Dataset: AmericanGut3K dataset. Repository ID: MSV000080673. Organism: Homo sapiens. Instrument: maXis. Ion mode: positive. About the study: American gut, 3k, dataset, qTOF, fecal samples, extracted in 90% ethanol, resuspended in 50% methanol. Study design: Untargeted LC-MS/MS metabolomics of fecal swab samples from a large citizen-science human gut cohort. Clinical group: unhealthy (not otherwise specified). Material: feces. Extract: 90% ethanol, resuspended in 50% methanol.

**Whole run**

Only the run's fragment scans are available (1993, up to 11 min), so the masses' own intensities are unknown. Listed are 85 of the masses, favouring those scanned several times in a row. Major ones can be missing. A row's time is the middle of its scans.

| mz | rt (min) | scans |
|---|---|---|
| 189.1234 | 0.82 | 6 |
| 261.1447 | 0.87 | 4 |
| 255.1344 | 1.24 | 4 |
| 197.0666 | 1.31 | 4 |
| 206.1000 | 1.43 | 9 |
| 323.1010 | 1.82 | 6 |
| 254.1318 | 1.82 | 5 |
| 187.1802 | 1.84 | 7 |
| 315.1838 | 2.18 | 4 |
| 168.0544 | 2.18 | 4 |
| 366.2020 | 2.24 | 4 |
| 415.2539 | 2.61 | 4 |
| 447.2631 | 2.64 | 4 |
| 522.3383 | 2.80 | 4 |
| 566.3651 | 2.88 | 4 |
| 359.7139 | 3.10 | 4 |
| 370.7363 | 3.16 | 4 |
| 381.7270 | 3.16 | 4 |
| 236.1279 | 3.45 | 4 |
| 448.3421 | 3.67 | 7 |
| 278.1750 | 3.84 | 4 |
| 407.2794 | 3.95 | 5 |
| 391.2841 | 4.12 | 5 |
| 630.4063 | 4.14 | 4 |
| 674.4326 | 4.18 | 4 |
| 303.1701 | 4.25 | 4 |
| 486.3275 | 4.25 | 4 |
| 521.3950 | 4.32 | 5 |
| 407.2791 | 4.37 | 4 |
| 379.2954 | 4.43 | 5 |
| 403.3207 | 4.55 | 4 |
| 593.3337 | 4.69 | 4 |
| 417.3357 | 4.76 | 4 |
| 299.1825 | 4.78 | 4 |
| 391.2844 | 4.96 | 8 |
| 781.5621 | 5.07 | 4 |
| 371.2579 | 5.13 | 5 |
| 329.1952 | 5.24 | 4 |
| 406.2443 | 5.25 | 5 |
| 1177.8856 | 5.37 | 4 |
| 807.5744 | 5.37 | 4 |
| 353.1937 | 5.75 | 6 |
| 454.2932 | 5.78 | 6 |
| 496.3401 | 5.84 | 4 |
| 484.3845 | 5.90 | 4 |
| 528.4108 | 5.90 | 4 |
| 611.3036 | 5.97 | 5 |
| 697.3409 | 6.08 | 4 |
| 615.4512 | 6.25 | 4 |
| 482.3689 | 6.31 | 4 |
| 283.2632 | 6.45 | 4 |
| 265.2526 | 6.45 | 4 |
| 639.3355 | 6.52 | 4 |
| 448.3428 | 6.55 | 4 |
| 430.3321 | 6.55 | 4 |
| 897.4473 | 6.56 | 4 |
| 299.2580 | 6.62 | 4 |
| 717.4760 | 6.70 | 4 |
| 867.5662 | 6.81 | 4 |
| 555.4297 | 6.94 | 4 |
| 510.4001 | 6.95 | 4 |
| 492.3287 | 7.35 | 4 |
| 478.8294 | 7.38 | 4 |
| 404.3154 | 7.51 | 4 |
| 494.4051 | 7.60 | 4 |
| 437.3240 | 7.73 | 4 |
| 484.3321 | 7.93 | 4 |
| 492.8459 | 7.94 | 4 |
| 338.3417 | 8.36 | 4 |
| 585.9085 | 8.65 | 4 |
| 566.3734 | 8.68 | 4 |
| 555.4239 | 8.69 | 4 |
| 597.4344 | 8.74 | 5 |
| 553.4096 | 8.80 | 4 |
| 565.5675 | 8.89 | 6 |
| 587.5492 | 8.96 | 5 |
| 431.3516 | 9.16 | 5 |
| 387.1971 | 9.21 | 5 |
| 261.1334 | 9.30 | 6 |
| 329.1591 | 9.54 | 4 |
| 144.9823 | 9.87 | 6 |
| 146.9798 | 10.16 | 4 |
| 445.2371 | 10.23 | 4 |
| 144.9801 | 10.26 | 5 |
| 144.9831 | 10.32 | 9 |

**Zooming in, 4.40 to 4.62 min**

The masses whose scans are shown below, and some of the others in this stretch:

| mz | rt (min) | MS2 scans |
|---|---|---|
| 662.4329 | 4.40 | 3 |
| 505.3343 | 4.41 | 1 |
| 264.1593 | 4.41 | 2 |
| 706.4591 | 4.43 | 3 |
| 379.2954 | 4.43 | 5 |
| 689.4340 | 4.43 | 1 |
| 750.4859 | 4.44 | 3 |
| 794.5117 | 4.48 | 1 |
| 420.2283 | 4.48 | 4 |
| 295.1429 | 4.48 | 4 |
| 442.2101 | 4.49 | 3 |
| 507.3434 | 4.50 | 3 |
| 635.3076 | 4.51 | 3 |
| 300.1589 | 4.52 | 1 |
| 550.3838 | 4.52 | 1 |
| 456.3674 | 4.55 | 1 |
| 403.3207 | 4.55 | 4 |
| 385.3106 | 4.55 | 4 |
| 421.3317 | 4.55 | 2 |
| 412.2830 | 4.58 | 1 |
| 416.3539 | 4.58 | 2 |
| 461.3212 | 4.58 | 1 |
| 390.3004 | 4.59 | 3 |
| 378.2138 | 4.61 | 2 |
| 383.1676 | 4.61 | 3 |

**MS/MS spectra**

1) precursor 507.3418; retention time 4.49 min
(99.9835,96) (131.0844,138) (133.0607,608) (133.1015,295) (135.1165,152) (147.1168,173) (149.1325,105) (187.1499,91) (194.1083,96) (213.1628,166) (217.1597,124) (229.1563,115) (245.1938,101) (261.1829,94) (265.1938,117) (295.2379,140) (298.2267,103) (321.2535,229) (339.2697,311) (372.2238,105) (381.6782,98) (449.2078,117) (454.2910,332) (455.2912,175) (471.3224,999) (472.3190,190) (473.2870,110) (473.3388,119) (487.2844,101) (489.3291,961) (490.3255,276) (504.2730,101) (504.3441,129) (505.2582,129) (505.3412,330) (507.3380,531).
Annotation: By mass alone: 149.1325 C11H17+, 147.1168 C11H15+, 135.1165 C10H15+, 133.1015 C10H13+.

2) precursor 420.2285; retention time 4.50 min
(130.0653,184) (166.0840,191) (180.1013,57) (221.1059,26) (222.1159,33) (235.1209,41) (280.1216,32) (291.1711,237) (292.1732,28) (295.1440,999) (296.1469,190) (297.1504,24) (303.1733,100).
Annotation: Ion formula probably C25H30N3O3+.
Peak assignments:
  303.1733: C22H23O+
  295.1440: C18H19N2O2+
  291.1711: C16H23N2O3+
  180.1013: C10H14NO2+
  130.0653: C9H8N+

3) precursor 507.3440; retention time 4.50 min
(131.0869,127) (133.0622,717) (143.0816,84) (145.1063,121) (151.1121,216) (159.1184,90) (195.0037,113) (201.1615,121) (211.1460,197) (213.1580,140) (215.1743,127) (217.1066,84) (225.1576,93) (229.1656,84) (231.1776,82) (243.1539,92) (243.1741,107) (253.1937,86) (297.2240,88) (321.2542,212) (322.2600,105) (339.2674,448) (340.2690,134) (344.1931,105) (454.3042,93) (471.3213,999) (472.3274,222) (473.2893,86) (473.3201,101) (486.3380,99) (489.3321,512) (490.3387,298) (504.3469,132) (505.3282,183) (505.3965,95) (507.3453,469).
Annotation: Ion formula probably C28H47N2O6+. Class: Steroids and steroid derivatives.
Peak assignments:
  507.3453: C28H47N2O6+ (precursor)
  490.3387: C28H46N2O5+•
  489.3321: C28H45N2O5+ (loss of H2O)
  471.3213: C28H43N2O4+ (loss of 2 H2O)
  344.1931: C16H28N2O6+•
  339.2674: C24H35O+
  321.2542: C19H33N2O2+
  243.1741: C17H23O+
  217.1066: C10H17O5+
  215.1743: C11H23N2O2+
  151.1121: C10H15O+
  143.0816: C6H11N2O2+

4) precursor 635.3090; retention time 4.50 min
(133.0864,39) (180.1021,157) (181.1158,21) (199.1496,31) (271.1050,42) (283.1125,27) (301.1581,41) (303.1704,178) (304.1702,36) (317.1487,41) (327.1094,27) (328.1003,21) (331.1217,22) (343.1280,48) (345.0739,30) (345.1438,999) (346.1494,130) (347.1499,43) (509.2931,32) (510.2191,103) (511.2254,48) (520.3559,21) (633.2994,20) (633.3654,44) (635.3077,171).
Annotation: C34H43N4O8+; most likely C34H42N4O8 as [M+H]+. No structure assigned. Class: Tetrapyrroles and derivatives.
Peak assignments:
  635.3077: C34H43N4O8+ (precursor)
  345.1438: C18H21N2O5+
  343.1280: C18H19N2O5+
  317.1487: C17H21N2O4+
  303.1704: C17H23N2O3+
  301.1581: C22H21O+
  180.1021: C10H14NO2+

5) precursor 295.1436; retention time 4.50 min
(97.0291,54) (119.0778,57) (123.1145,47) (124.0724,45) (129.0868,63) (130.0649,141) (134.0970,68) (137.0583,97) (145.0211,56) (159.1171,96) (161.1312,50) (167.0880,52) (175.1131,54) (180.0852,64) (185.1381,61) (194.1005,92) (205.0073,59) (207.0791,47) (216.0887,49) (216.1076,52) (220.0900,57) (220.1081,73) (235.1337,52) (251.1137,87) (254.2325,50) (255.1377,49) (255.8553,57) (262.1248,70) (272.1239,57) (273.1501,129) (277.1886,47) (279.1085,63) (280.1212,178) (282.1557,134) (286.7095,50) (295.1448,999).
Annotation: Ion formula probably C18H19N2O2+.

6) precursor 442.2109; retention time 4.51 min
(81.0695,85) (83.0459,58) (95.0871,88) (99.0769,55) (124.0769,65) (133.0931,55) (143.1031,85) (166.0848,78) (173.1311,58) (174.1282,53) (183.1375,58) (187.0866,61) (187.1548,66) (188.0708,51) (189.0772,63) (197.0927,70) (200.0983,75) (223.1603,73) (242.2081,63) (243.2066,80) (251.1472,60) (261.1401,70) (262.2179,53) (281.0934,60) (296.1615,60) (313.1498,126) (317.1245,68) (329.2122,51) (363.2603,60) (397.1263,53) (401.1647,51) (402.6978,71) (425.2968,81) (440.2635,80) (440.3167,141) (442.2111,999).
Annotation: Ion formula probably C25H29N3NaO3+. This ion alone may not settle the call.

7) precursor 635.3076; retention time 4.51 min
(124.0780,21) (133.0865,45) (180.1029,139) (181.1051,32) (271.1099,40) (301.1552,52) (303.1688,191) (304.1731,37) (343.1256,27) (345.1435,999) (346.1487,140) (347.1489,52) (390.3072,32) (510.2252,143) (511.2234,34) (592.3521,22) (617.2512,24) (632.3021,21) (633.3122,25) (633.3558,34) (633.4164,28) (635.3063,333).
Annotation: C34H43N4O8+; most likely C34H42N4O8 as [M+H]+. No structure assigned. Class: Tetrapyrroles and derivatives.
Peak assignments:
  635.3063: C34H43N4O8+ (precursor)
  510.2252: C32H32NO5+
  345.1435: C18H21N2O5+
  303.1688: C17H23N2O3+
  301.1552: C17H21N2O3+

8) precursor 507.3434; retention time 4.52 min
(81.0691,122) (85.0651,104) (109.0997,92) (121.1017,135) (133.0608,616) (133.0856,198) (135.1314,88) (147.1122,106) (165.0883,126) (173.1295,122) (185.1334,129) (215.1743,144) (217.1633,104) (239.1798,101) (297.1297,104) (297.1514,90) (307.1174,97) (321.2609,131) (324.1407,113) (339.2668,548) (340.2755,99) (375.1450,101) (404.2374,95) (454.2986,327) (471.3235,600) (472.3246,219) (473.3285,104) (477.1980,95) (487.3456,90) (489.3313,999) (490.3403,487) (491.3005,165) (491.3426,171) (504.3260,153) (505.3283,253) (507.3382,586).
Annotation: Neutral losses: H2O to 489.3313, 2 H2O to 471.3235. By mass alone: 147.1122 C6H15N2O2+, 133.0856 C6H13O3+, 121.1017 C9H13+, 85.0651 C5H9O+. Often a marker: 133.0856 (polyethylene glycol unit); isomers are possible.

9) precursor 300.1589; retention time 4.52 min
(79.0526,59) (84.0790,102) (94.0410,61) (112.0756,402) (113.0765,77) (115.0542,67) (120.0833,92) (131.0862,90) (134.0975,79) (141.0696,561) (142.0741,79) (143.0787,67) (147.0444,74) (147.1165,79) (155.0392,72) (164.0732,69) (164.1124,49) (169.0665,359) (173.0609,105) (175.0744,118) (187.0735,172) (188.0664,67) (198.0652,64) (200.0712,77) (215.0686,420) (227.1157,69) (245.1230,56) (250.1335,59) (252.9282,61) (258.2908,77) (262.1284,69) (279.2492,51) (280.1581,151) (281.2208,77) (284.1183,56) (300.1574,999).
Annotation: C18H22NO3+; most likely C18H21NO3 as [M+H]+. No structure assigned.

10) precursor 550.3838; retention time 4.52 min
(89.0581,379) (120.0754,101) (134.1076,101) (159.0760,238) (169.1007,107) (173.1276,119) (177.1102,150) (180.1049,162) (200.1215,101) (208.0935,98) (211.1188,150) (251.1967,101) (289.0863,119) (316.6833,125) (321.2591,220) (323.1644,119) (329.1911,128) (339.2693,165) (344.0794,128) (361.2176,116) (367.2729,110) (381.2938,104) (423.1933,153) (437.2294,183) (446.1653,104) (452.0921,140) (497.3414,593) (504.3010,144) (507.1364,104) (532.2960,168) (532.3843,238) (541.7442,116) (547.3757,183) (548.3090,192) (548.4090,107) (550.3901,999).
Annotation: By mass alone: 169.1007 C13H13+, 159.0760 C6H11N2O3+.

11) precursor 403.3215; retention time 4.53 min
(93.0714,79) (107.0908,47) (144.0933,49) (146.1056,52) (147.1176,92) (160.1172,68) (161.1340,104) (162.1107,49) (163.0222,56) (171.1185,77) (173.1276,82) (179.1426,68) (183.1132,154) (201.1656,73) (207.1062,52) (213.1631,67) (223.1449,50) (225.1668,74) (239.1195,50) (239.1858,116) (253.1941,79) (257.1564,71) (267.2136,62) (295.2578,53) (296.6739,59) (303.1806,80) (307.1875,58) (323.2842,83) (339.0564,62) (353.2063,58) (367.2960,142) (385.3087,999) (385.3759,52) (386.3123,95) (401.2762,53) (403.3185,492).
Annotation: C26H43O3+; most likely C26H42O3 as [M+H]+. No structure assigned. This scan alone may not settle the call.
Peak assignments:
  403.3185: C26H43O3+ (precursor)
  385.3087: C26H41O2+ (loss of H2O)
  213.1631: C16H21+
  179.1426: C12H19O+
  147.1176: C11H15+

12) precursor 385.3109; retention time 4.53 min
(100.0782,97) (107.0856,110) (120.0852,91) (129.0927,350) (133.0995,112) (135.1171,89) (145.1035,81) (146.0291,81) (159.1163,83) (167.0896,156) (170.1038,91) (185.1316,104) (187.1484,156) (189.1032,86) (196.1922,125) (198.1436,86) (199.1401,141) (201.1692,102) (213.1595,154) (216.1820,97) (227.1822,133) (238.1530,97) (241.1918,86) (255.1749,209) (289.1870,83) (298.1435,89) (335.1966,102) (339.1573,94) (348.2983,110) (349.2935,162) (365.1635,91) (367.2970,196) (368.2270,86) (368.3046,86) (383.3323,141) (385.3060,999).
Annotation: By mass alone: 159.1163 C12H15+, 135.1171 C10H15+, 107.0856 C8H11+.

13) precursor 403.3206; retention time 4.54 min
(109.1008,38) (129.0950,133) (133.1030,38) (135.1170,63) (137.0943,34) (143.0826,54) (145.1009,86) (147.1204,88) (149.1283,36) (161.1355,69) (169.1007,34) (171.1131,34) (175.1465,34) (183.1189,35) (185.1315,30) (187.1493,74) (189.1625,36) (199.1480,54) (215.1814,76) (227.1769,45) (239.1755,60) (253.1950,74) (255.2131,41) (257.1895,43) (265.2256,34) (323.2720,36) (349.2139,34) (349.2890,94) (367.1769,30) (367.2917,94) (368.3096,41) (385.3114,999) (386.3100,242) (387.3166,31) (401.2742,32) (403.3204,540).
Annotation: Ion formula C26H43O3+; adduct and structure open. This scan alone may not settle the call.

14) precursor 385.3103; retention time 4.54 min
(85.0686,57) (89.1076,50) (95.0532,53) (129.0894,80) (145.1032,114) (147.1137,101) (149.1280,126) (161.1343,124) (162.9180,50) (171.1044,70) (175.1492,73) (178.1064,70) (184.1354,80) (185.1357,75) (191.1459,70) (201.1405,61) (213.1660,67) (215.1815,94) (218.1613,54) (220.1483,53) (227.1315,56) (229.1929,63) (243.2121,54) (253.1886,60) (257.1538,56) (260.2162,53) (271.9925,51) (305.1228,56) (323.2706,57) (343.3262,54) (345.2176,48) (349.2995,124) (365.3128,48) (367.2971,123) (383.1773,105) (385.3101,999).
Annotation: Ion formula probably C26H41O2+. This scan alone may not settle the call.

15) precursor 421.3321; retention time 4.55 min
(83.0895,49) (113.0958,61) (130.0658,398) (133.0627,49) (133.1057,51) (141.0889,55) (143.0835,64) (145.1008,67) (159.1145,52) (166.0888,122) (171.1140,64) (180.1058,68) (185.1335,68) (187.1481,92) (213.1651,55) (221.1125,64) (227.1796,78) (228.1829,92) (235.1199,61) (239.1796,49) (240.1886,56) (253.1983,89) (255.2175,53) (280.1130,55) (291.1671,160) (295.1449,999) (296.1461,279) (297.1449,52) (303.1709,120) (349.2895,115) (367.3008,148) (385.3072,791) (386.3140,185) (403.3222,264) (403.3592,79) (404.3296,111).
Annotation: Ion formula probably C26H45O4+. Much of the strong signal is not assigned to this ion.

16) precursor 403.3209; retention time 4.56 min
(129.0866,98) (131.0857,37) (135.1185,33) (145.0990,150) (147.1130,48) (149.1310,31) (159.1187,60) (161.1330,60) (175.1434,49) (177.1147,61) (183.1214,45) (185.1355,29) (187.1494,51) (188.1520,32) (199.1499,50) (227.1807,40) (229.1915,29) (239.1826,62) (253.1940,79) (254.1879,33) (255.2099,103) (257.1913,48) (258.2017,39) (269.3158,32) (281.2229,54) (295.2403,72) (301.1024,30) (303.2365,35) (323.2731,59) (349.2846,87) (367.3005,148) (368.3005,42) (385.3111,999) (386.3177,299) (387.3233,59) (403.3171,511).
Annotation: Neutral losses: H2O to 385.3111, 2 H2O to 367.3005. Tentative formulas, best first: C26H43O3+, score 0.96. Under C26H43O3+: fragment formulas: 385.3111 C26H41O2+, 367.3005 C26H39O+, 323.2731 C24H35+, 255.2099 C19H27+, 161.1330 C12H17+.

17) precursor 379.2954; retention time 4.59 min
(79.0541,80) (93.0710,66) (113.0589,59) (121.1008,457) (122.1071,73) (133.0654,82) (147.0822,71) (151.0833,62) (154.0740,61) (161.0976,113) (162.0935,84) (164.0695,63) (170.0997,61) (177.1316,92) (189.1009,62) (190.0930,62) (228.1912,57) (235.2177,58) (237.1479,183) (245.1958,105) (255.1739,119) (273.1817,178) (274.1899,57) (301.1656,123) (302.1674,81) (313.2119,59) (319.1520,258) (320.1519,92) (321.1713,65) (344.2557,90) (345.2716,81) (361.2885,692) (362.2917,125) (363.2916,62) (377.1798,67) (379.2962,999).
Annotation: Ion formula probably C22H39N2O3+.

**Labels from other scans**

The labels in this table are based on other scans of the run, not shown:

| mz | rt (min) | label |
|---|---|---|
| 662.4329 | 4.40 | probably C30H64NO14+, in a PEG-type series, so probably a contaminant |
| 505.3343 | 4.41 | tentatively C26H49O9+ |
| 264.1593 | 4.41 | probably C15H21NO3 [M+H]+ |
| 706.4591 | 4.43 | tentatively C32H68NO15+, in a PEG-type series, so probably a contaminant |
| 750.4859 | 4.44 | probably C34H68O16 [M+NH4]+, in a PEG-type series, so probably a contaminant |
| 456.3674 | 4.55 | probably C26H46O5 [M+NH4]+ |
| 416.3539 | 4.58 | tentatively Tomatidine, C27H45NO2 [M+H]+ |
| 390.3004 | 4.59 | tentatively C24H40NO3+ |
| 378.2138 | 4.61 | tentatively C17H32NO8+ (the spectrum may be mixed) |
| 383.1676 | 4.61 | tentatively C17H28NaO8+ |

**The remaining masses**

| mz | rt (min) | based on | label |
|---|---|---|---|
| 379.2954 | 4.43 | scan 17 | tentatively C22H39N2O3+ |
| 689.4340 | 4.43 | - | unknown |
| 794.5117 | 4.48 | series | likely an ethoxylated polymer, one of a series with steps of C2H4O |
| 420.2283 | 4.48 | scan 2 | tentatively C25H30N3O3+ |
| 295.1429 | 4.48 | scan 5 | tentatively C18H19N2O2+ |
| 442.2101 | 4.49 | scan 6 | tentatively C25H29N3NaO3+ |
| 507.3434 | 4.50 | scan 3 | tentatively C28H47N2O6+ |
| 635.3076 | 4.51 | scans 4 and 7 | probably C34H42N4O8 [M+H]+ |
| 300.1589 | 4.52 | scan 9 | probably C18H21NO3 [M+H]+ |
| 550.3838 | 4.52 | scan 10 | unknown |
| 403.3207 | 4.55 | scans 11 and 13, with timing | probably [M+H-2H2O]+ of the molecule that gives 456.3674 (C26H46O5) |
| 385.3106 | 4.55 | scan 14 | tentatively C26H41O2+ |
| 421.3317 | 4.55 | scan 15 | tentatively C26H45O4+ (the spectrum may be mixed) |
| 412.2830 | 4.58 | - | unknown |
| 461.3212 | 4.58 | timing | probably [M+Na]+ of the molecule that gives 456.3674 (C26H46O5) |

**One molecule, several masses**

- At 4.55 min, 3 masses probably come from one molecule, C26H46O5: 456.3674 [M+NH4]+, 461.3212 [M+Na]+ and 403.3207 [M+H-2H2O]+.